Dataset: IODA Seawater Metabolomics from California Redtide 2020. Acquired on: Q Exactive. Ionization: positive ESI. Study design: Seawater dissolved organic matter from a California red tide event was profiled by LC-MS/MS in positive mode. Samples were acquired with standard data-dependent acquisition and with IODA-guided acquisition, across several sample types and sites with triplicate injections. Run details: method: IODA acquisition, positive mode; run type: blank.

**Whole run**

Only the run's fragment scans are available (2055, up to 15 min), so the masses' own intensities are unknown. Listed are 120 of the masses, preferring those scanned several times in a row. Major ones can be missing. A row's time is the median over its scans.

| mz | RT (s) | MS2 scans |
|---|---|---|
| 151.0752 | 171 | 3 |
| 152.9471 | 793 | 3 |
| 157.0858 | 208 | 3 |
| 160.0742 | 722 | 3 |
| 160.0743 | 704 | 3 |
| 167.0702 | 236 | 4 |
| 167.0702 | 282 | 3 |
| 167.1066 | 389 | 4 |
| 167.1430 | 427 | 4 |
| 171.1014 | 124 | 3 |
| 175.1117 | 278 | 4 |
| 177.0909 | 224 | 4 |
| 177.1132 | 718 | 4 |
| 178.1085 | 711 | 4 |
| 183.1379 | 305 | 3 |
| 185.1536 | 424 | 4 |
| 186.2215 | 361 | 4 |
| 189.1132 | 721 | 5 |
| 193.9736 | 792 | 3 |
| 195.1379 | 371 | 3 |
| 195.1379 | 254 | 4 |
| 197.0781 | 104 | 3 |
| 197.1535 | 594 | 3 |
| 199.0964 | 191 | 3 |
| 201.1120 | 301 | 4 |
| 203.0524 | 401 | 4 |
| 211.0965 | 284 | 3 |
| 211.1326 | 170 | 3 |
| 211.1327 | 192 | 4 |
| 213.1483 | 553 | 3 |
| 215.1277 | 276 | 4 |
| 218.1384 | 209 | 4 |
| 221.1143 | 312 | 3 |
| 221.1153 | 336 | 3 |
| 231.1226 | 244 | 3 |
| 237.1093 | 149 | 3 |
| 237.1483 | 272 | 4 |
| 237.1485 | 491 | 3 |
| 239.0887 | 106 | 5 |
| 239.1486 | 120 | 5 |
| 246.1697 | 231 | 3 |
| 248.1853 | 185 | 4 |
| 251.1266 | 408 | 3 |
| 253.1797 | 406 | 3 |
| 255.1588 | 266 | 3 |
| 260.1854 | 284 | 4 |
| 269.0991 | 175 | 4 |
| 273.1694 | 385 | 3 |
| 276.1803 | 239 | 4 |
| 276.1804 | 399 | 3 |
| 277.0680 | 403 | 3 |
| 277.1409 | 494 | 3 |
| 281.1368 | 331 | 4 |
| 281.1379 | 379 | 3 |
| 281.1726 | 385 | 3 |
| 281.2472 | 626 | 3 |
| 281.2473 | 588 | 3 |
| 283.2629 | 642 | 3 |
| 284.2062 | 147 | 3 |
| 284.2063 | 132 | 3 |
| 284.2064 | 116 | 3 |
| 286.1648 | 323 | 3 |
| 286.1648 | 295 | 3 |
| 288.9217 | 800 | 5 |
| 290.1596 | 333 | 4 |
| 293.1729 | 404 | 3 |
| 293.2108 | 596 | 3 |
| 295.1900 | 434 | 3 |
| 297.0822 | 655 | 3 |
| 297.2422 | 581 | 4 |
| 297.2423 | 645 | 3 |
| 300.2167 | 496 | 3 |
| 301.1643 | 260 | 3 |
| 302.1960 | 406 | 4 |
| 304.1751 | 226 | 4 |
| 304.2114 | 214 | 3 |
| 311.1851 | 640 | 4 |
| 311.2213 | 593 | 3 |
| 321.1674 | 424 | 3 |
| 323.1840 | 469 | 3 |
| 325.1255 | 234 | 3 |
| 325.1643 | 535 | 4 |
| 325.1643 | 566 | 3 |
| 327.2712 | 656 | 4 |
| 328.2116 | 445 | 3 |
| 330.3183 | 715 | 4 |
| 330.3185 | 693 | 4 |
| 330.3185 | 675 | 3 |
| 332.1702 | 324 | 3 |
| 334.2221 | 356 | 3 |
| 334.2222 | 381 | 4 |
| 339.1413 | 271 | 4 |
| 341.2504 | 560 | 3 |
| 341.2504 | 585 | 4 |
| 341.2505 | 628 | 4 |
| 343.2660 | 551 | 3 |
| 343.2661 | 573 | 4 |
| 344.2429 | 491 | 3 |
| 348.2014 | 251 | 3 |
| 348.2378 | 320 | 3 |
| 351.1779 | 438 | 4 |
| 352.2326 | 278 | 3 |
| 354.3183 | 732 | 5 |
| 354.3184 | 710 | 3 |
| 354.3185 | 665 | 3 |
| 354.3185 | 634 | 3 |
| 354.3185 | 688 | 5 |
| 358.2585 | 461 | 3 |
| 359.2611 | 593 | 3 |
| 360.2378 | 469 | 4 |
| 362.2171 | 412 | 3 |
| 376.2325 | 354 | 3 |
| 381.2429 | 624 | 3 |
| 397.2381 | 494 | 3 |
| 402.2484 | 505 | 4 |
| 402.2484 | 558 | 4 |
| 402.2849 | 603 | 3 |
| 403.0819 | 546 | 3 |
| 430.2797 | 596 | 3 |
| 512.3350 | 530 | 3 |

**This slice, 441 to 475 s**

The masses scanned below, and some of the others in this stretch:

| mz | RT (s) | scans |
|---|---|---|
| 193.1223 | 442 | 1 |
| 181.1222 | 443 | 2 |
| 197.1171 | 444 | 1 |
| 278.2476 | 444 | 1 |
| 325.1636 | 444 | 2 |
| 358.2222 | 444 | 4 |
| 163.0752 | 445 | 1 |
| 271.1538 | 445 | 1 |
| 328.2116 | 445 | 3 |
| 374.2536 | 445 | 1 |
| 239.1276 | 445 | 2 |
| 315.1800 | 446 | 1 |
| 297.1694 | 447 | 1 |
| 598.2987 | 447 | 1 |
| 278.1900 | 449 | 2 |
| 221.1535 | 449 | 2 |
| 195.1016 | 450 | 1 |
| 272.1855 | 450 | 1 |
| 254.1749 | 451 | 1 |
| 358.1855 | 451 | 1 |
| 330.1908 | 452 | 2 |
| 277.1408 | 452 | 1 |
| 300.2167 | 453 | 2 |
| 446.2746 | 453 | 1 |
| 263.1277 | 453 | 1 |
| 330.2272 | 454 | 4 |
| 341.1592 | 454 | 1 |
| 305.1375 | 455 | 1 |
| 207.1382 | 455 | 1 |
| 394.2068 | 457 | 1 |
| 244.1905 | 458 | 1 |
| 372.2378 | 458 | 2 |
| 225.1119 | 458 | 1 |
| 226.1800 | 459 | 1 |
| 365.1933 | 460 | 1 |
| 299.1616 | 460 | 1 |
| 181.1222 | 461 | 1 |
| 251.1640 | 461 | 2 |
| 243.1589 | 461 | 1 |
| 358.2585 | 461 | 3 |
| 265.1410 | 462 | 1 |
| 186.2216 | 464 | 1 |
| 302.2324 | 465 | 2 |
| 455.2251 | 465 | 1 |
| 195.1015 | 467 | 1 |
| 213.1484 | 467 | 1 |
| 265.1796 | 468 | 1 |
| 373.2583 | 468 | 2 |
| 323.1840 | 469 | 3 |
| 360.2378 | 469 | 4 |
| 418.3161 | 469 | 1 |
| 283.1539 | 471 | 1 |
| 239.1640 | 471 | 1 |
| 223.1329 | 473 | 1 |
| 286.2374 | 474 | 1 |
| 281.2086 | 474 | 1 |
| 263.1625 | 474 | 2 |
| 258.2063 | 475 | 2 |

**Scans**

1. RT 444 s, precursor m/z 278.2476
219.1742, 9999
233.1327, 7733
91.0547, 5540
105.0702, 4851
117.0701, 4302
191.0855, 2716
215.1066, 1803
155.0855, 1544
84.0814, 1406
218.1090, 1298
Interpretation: Precursor loses C3H9N to 219.1742. By mass alone: 105.0702 C8H9+, 91.0547 C7H7+, 84.0814 C5H10N+. Often a marker: 91.0547 (benzyl or tropylium); isomers are possible. No formula scored well. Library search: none.

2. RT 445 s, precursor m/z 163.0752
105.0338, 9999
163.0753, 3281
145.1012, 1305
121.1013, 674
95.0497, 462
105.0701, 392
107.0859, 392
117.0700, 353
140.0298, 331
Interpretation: Composition C10H11O2+; not identified further.
Peaks: 163.0753 C10H11O2+ (precursor) | 105.0338 C7H5O+ loss of C3H6O | 95.0497 C6H7O+ loss of C4H4O

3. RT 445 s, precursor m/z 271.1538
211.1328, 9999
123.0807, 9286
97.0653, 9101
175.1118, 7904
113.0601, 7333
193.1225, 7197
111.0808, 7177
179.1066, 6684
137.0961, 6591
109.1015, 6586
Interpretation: C14H23O5+; most likely C14H22O5 as [M+H]+. No structure assigned.
Peaks: 211.1328 C12H19O3+ loss of C2H4O2 | 193.1225 C12H17O2+ loss of C2H6O3 | 179.1066 C11H15O2+ loss of C3H8O3 | 175.1118 C12H15O+ | 113.0601 C6H9O2+ | 111.0808 C7H11O+ | 109.1015 C8H13+ | 97.0653 C6H9O+

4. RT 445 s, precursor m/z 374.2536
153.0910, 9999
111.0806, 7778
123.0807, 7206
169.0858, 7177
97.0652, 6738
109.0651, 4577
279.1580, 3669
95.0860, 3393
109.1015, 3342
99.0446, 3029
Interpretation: C19H36NO6+; most likely C19H32O6 as [M+NH4]+. No structure assigned.
Peaks: 169.0858 C9H13O3+ | 153.0910 C9H13O2+ | 111.0806 C7H11O+ | 109.1015 C8H13+ | 109.0651 C7H9O+ | 99.0446 C5H7O2+ | 97.0652 C6H9O+ | 95.0860 C7H11+

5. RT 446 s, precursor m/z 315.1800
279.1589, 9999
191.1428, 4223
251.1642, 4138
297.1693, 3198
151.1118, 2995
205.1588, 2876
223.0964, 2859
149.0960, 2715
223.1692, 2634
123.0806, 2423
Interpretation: C16H27O6+; most likely C16H26O6 as [M+H]+. No structure assigned.
Peaks: 297.1693 C16H25O5+ loss of H2O | 279.1589 C16H23O4+ loss of 2 H2O | 251.1642 C15H23O3+ loss of CH2O2 + H2O | 223.1692 C14H23O2+ loss of C2H4O4 | 205.1588 C14H21O+ | 191.1428 C13H19O+ | 151.1118 C10H15O+ | 149.0960 C10H13O+

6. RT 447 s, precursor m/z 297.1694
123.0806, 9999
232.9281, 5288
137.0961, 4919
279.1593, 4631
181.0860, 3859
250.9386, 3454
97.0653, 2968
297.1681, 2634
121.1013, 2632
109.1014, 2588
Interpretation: Composition C16H25O5+; not identified further.
Peaks: 297.1681 C16H25O5+ (precursor) | 279.1593 C16H23O4+ loss of H2O | 181.0860 C10H13O3+ | 109.1014 C8H13+ | 97.0653 C6H9O+

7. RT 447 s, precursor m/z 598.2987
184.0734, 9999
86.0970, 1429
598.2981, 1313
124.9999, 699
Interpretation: By mass alone: 86.0970 C5H12N+. Candidate ion formulas, none certain: C31H45NNaO9+, score 0.51. Top candidate: [M+Na]+ of C31H45NO9. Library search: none.

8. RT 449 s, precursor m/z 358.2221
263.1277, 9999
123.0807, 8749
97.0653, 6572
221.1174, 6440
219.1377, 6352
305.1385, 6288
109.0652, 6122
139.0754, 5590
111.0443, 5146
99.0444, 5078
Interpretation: C18H32NO6+; most likely C18H28O6 as [M+NH4]+. No structure assigned.
Peaks: 263.1277 C15H19O4+ | 139.0754 C8H11O2+ | 111.0443 C6H7O2+ | 109.0652 C7H9O+ | 99.0444 C5H7O2+ | 97.0653 C6H9O+

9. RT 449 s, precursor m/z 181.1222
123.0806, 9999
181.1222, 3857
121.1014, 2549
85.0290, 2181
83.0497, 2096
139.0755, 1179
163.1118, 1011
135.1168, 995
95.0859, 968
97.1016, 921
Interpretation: Composition C11H17O2+; not identified further.
Peaks: 181.1222 C11H17O2+ (precursor) | 163.1118 C11H15O+ loss of H2O | 139.0755 C8H11O2+ loss of C3H6 | 135.1168 C10H15+ loss of CH2O2 | 97.1016 C7H13+ loss of C4H4O2 | 95.0859 C7H11+ loss of C4H6O2 | 85.0290 C4H5O2+ loss of C7H12 | 83.0497 C5H7O+ loss of C6H10O

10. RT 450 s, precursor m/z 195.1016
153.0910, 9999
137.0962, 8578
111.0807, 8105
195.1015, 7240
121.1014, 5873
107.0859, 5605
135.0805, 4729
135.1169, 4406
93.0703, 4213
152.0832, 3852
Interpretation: Composition C11H15O3+; not identified further.
Peaks: 195.1015 C11H15O3+ (precursor) | 153.0910 C9H13O2+ loss of C2H2O | 152.0832 C9H12O2+• | 111.0807 C7H11O+ loss of C4H4O2 | 107.0859 C8H11+ loss of C3H4O3 | 93.0703 C7H9+

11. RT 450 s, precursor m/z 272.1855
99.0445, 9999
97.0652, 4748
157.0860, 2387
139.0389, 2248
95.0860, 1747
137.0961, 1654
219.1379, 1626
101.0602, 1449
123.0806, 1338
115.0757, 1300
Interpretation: Composition C14H26NO4+; not identified further.
Peaks: 219.1379 C14H19O2+ loss of 2 H2O + NH3 | 157.0860 C8H13O3+ | 139.0389 C7H7O3+ | 115.0757 C6H11O2+ | 101.0602 C5H9O2+ | 99.0445 C5H7O2+ | 97.0652 C6H9O+ | 95.0860 C7H11+

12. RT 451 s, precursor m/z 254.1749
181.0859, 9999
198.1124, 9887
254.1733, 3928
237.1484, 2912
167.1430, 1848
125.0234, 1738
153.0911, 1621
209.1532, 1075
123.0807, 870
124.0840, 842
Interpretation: Composition C14H24NO3+; not identified further.
Peaks: 254.1733 C14H24NO3+ (precursor) | 237.1484 C14H21O3+ loss of NH3 | 198.1124 C10H16NO3+ loss of C4H8 | 181.0859 C10H13O3+ loss of C4H11N | 167.1430 C11H19O+ loss of C3H5NO2 | 153.0911 C9H13O2+ | 125.0234 C6H5O3+

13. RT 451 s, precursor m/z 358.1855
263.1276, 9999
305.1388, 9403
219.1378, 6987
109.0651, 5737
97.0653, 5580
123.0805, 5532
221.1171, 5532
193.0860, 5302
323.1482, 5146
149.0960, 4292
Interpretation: C17H28NO7+; most likely C17H24O7 as [M+NH4]+. No structure assigned.
Peaks: 305.1388 C17H21O5+ loss of 2 H2O + NH3 | 263.1276 C15H19O4+ | 221.1171 C13H17O3+ | 219.1378 C14H19O2+ | 193.0860 C11H13O3+ | 149.0960 C10H13O+ | 109.0651 C7H9O+ | 97.0653 C6H9O+

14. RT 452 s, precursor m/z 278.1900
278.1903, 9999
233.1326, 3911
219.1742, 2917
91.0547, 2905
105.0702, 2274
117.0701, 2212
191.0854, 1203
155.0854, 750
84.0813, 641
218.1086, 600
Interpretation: Composition C20H24N+; not identified further.
Peaks: 278.1903 C20H24N+ (precursor) | 233.1326 C18H17+ loss of C2H7N | 191.0854 C15H11+ loss of C5H13N | 155.0854 C12H11+ | 117.0701 C9H9+ | 105.0702 C8H9+ | 91.0547 C7H7+ | 84.0813 C5H10N+

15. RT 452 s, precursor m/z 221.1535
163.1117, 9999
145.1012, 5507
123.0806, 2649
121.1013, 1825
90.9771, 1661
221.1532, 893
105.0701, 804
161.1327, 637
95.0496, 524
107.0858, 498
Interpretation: Composition C14H21O2+; not identified further.
Peaks: 221.1532 C14H21O2+ (precursor) | 163.1117 C11H15O+ loss of C3H6O | 161.1327 C12H17+ loss of C2H4O2 | 145.1012 C11H13+ loss of C3H8O2 | 107.0858 C8H11+ | 105.0701 C8H9+ | 95.0496 C6H7O+

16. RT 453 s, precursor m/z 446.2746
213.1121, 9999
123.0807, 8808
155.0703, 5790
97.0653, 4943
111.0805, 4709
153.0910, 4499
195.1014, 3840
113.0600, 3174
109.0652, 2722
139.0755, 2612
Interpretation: C22H40NO8+; most likely C22H36O8 as [M+NH4]+. No structure assigned.
Peaks: 213.1121 C11H17O4+ | 195.1014 C11H15O3+ | 155.0703 C8H11O3+ | 153.0910 C9H13O2+ | 139.0755 C8H11O2+ | 113.0600 C6H9O2+ | 111.0805 C7H11O+ | 109.0652 C7H9O+ | 97.0653 C6H9O+

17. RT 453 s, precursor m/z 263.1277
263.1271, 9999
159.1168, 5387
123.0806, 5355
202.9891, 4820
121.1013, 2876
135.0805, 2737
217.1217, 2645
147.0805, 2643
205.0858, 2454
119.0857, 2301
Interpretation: Composition C15H19O4+; not identified further.
Peaks: 263.1271 C15H19O4+ (precursor) | 205.0858 C12H13O3+ loss of C3H6O | 159.1168 C12H15+ | 147.0805 C10H11O+ | 119.0857 C9H11+

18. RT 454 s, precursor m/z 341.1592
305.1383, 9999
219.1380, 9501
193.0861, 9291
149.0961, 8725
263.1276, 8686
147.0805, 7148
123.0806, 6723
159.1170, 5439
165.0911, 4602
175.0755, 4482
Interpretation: Elutes with scan 13, and together they fit one molecule, C17H24O7, as [M+NH4]+ there and [M+H]+ here. The ion is then C17H25O7+.
Peaks: 305.1383 C17H21O5+ loss of 2 H2O | 263.1276 C15H19O4+ loss of C2H6O3 | 219.1380 C14H19O2+ | 193.0861 C11H13O3+ | 175.0755 C11H11O2+ | 165.0911 C10H13O2+ | 159.1170 C12H15+ | 149.0961 C10H13O+ | 147.0805 C10H11O+

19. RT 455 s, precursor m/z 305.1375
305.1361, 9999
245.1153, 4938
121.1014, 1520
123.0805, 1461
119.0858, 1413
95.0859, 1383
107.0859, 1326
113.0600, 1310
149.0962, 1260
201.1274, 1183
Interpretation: Comes out with scan 13, and together they fit one molecule, C17H24O7, as [M+NH4]+ there and [M+H-2H2O]+ here. Without that clue: By mass alone: 119.0858 C9H11+, 113.0600 C6H9O2+, 107.0859 C8H11+, 95.0859 C7H11+. No formula scored well. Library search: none.

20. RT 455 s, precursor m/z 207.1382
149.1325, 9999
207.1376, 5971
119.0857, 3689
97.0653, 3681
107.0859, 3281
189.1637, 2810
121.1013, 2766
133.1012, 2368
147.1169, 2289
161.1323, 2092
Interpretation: Composition C13H19O2+; not identified further.
Peaks: 207.1376 C13H19O2+ (precursor) | 161.1323 C12H17+ loss of CH2O2 | 149.1325 C11H17+ loss of C2H2O2 | 147.1169 C11H15+ loss of C2H4O2 | 119.0857 C9H11+ loss of C4H8O2 | 107.0859 C8H11+ | 97.0653 C6H9O+

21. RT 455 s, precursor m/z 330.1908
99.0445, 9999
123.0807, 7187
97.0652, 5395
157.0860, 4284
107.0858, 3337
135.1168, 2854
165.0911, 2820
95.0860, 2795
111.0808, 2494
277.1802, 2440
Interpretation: C16H28NO6+; most likely C16H24O6 as [M+NH4]+. No structure assigned.
Peaks: 165.0911 C10H13O2+ | 157.0860 C8H13O3+ | 135.1168 C10H15+ | 111.0808 C7H11O+ | 107.0858 C8H11+ | 99.0445 C5H7O2+ | 97.0652 C6H9O+ | 95.0860 C7H11+

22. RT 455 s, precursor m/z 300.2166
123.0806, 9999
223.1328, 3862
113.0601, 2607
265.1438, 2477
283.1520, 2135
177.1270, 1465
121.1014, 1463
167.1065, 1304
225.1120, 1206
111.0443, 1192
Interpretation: C16H30NO4+; most likely C16H26O4 as [M+NH4]+. No structure assigned.
Peaks: 223.1328 C13H19O3+ | 167.1065 C10H15O2+ | 113.0601 C6H9O2+ | 111.0443 C6H7O2+

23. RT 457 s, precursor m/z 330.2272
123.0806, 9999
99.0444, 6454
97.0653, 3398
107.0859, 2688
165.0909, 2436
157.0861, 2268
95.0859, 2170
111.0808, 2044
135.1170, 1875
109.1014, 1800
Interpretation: C17H32NO5+; most likely C17H28O5 as [M+NH4]+. No structure assigned.
Peaks: 165.0909 C10H13O2+ | 157.0861 C8H13O3+ | 135.1170 C10H15+ | 111.0808 C7H11O+ | 109.1014 C8H13+ | 107.0859 C8H11+ | 99.0444 C5H7O2+ | 97.0653 C6H9O+ | 95.0859 C7H11+

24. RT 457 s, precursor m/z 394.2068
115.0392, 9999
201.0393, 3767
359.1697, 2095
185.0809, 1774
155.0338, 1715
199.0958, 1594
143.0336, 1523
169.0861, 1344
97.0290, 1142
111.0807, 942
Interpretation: C17H32NO9+; most likely C17H28O9 as [M+NH4]+. No structure assigned.
Peaks: 359.1697 C17H27O8+ loss of H2O + NH3 | 201.0393 C8H9O6+ | 185.0809 C9H13O4+ | 169.0861 C9H13O3+ | 155.0338 C7H7O4+ | 143.0336 C6H7O4+ | 115.0392 C5H7O3+ | 111.0807 C7H11O+ | 97.0290 C5H5O2+

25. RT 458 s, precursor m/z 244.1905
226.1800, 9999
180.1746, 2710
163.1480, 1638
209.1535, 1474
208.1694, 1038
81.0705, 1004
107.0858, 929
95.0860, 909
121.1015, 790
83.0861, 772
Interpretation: Composition C13H26NO3+; not identified further.
Peaks: 226.1800 C13H24NO2+ loss of H2O | 209.1535 C13H21O2+ loss of H2O + NH3 | 208.1694 C13H22NO+ loss of 2 H2O | 180.1746 C12H22N+ loss of CH2O2 + H2O | 163.1480 C12H19+ | 107.0858 C8H11+ | 95.0860 C7H11+ | 83.0861 C6H11+ | 81.0705 C6H9+

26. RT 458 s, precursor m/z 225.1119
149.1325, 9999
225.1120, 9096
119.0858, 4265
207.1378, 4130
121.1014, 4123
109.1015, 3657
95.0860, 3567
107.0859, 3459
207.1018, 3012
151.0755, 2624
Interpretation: C12H17O4+; most likely C12H16O4 as [M+H]+. No structure assigned.
Peaks: 225.1120 C12H17O4+ (precursor) | 207.1018 C12H15O3+ loss of H2O | 151.0755 C9H11O2+ loss of C3H6O2 | 119.0858 C9H11+ | 109.1015 C8H13+ | 107.0859 C8H11+ | 95.0860 C7H11+

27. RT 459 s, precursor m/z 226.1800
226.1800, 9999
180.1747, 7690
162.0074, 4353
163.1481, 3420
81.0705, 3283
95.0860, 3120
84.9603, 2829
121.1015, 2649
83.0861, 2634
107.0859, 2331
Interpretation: Composition C13H24NO2+; not identified further.
Peaks: 226.1800 C13H24NO2+ (precursor) | 180.1747 C12H22N+ loss of CH2O2 | 163.1481 C12H19+ loss of CH5NO2 | 107.0859 C8H11+ | 95.0860 C7H11+ | 83.0861 C6H11+ | 81.0705 C6H9+
Candidates, with the chance of each: 0.07 13-amino-13-oxotridecanoic acid, NC(=O)CCCCCCCCCCCC(=O)O as [M+H-H2O]+ (in silico) | 0.04 12-cyanododecanoic acid, N#CCCCCCCCCCCCC(=O)O as [M+H]+ | 0.89 not listed

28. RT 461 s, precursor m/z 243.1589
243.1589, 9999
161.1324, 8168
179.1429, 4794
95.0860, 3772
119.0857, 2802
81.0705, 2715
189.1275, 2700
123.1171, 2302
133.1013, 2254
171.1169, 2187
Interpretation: A weak lead: FA 13:2;O2, C13H22O4, [M+H]+.
Peaks: 243.1589 C13H23O4+ (precursor) | 189.1275 C13H17O+ loss of 3 H2O | 179.1429 C12H19O+ loss of CH2O2 + H2O | 171.1169 C13H15+ | 161.1324 C12H17+ | 123.1171 C9H15+ | 119.0857 C9H11+ | 95.0860 C7H11+ | 81.0705 C6H9+

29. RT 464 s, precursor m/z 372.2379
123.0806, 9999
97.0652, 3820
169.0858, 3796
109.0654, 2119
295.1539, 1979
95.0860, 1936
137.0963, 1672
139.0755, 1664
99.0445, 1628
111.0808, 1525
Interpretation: C19H34NO6+; most likely C19H30O6 as [M+NH4]+. No structure assigned.
Peaks: 295.1539 C16H23O5+ | 169.0858 C9H13O3+ | 139.0755 C8H11O2+ | 111.0808 C7H11O+ | 109.0654 C7H9O+ | 99.0445 C5H7O2+ | 97.0652 C6H9O+ | 95.0860 C7H11+

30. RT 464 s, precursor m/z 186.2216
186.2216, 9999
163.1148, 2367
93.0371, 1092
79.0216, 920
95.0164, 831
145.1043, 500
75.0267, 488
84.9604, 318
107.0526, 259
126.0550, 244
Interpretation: Ion formula probably C12H28N+. This spectrum alone may not be enough to confirm it.

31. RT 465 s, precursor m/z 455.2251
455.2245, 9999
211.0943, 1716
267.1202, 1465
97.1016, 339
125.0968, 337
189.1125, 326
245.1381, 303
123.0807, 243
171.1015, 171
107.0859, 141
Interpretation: Ion formula probably C21H36NaO9+.
Peaks: 455.2245 C21H36NaO9+ (precursor) | 267.1202 C12H20NaO5+ | 245.1381 C12H21O5+ | 211.0943 C9H16NaO4+ | 189.1125 C9H17O4+ | 171.1015 C9H15O3+ | 125.0968 C8H13O+ | 107.0859 C8H11+ | 97.1016 C7H13+

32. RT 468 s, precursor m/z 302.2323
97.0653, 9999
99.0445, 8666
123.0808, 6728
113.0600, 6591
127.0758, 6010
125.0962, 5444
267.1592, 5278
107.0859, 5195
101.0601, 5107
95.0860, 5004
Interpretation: C16H32NO4+; most likely C16H28O4 as [M+NH4]+. No structure assigned.
Peaks: 127.0758 C7H11O2+ | 125.0962 C8H13O+ | 113.0600 C6H9O2+ | 107.0859 C8H11+ | 101.0601 C5H9O2+ | 99.0445 C5H7O2+ | 97.0653 C6H9O+ | 95.0860 C7H11+

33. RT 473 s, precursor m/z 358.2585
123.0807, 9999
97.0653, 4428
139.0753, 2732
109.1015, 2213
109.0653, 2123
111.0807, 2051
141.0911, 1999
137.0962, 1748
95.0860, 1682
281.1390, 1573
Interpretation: C19H36NO5+; most likely C19H32O5 as [M+NH4]+. No structure assigned.
Peaks: 141.0911 C8H13O2+ | 139.0753 C8H11O2+ | 111.0807 C7H11O+ | 109.1015 C8H13+ | 109.0653 C7H9O+ | 97.0653 C6H9O+ | 95.0860 C7H11+

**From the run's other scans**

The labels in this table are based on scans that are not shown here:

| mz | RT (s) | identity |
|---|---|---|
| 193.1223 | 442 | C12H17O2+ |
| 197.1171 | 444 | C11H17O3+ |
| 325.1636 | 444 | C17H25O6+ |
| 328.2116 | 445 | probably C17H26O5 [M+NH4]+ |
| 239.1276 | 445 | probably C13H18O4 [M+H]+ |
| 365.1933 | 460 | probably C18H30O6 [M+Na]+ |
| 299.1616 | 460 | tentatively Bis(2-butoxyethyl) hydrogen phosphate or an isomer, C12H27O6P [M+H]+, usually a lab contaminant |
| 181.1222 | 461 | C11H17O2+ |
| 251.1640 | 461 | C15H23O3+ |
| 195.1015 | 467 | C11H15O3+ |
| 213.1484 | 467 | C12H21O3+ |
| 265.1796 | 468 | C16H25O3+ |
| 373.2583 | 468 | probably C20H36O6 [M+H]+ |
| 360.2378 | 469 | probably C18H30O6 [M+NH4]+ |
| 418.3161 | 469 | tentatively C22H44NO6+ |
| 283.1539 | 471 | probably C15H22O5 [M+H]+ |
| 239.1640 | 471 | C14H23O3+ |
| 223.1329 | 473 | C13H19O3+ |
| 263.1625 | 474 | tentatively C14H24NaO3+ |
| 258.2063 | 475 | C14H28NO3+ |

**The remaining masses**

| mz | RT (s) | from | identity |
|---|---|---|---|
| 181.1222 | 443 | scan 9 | C11H17O2+ |
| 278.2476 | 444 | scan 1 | unknown |
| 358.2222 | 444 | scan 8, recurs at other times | probably C18H28O6 [M+NH4]+ (perhaps background, or a peak's tail) |
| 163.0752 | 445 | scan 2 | C10H11O2+ |
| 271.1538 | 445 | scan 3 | probably C14H22O5 [M+H]+ |
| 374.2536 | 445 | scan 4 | probably C19H32O6 [M+NH4]+ |
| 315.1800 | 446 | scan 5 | probably C16H26O6 [M+H]+ |
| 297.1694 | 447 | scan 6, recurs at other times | C16H25O5+ (perhaps background, or a peak's tail) |
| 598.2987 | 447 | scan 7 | unknown |
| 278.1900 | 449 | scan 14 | C20H24N+ |
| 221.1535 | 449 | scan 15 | C14H21O2+ |
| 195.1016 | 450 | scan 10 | C11H15O3+ |
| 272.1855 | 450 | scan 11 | C14H26NO4+ |
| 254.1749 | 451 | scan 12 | C14H24NO3+ |
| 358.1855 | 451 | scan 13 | probably C17H24O7 [M+NH4]+ |
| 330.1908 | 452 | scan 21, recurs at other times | probably C16H24O6 [M+NH4]+ (perhaps background, or a peak's tail) |
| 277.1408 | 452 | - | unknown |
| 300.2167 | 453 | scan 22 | probably C16H26O4 [M+NH4]+ |
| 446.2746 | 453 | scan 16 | probably C22H36O8 [M+NH4]+ |
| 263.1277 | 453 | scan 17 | C15H19O4+ |
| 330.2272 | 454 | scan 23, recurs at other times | probably C17H28O5 [M+NH4]+ (perhaps background, or a peak's tail) |
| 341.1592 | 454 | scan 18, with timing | probably [M+H]+ of the molecule that gives 358.1855 (C17H24O7) |
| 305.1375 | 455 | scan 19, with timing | probably [M+H-2H2O]+ of the molecule that gives 358.1855 (C17H24O7) |
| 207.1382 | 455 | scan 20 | C13H19O2+ |
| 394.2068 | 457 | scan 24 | probably C17H28O9 [M+NH4]+ |
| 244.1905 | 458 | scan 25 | C13H26NO3+ |
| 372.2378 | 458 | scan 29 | probably C19H30O6 [M+NH4]+ |
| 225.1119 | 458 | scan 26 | probably C12H16O4 [M+H]+ |
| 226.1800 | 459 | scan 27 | C13H24NO2+ |
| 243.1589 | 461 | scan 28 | tentatively FA 13:2;O2, C13H22O4 [M+H]+ |
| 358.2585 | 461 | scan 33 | probably C19H32O5 [M+NH4]+ |
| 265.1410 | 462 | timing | probably [M+Na]+ of the molecule that gives 243.1589 (tentatively FA 13:2;O2) |
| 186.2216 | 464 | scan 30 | tentatively C12H28N+ |
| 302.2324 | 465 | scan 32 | probably C16H28O4 [M+NH4]+ |
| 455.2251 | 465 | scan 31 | tentatively C21H36NaO9+ |
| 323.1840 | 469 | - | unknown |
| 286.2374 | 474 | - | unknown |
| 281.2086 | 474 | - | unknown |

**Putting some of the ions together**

- At 451 s, 3 masses probably come from one molecule, C17H24O7: 358.1855 [M+NH4]+, 341.1592 [M+H]+ and 305.1375 [M+H-2H2O]+.
- At 461 s, 2 masses probably come from one molecule, tentatively FA 13:2;O2 (C13H22O4): 243.1589 [M+H]+ and 265.1410 [M+Na]+.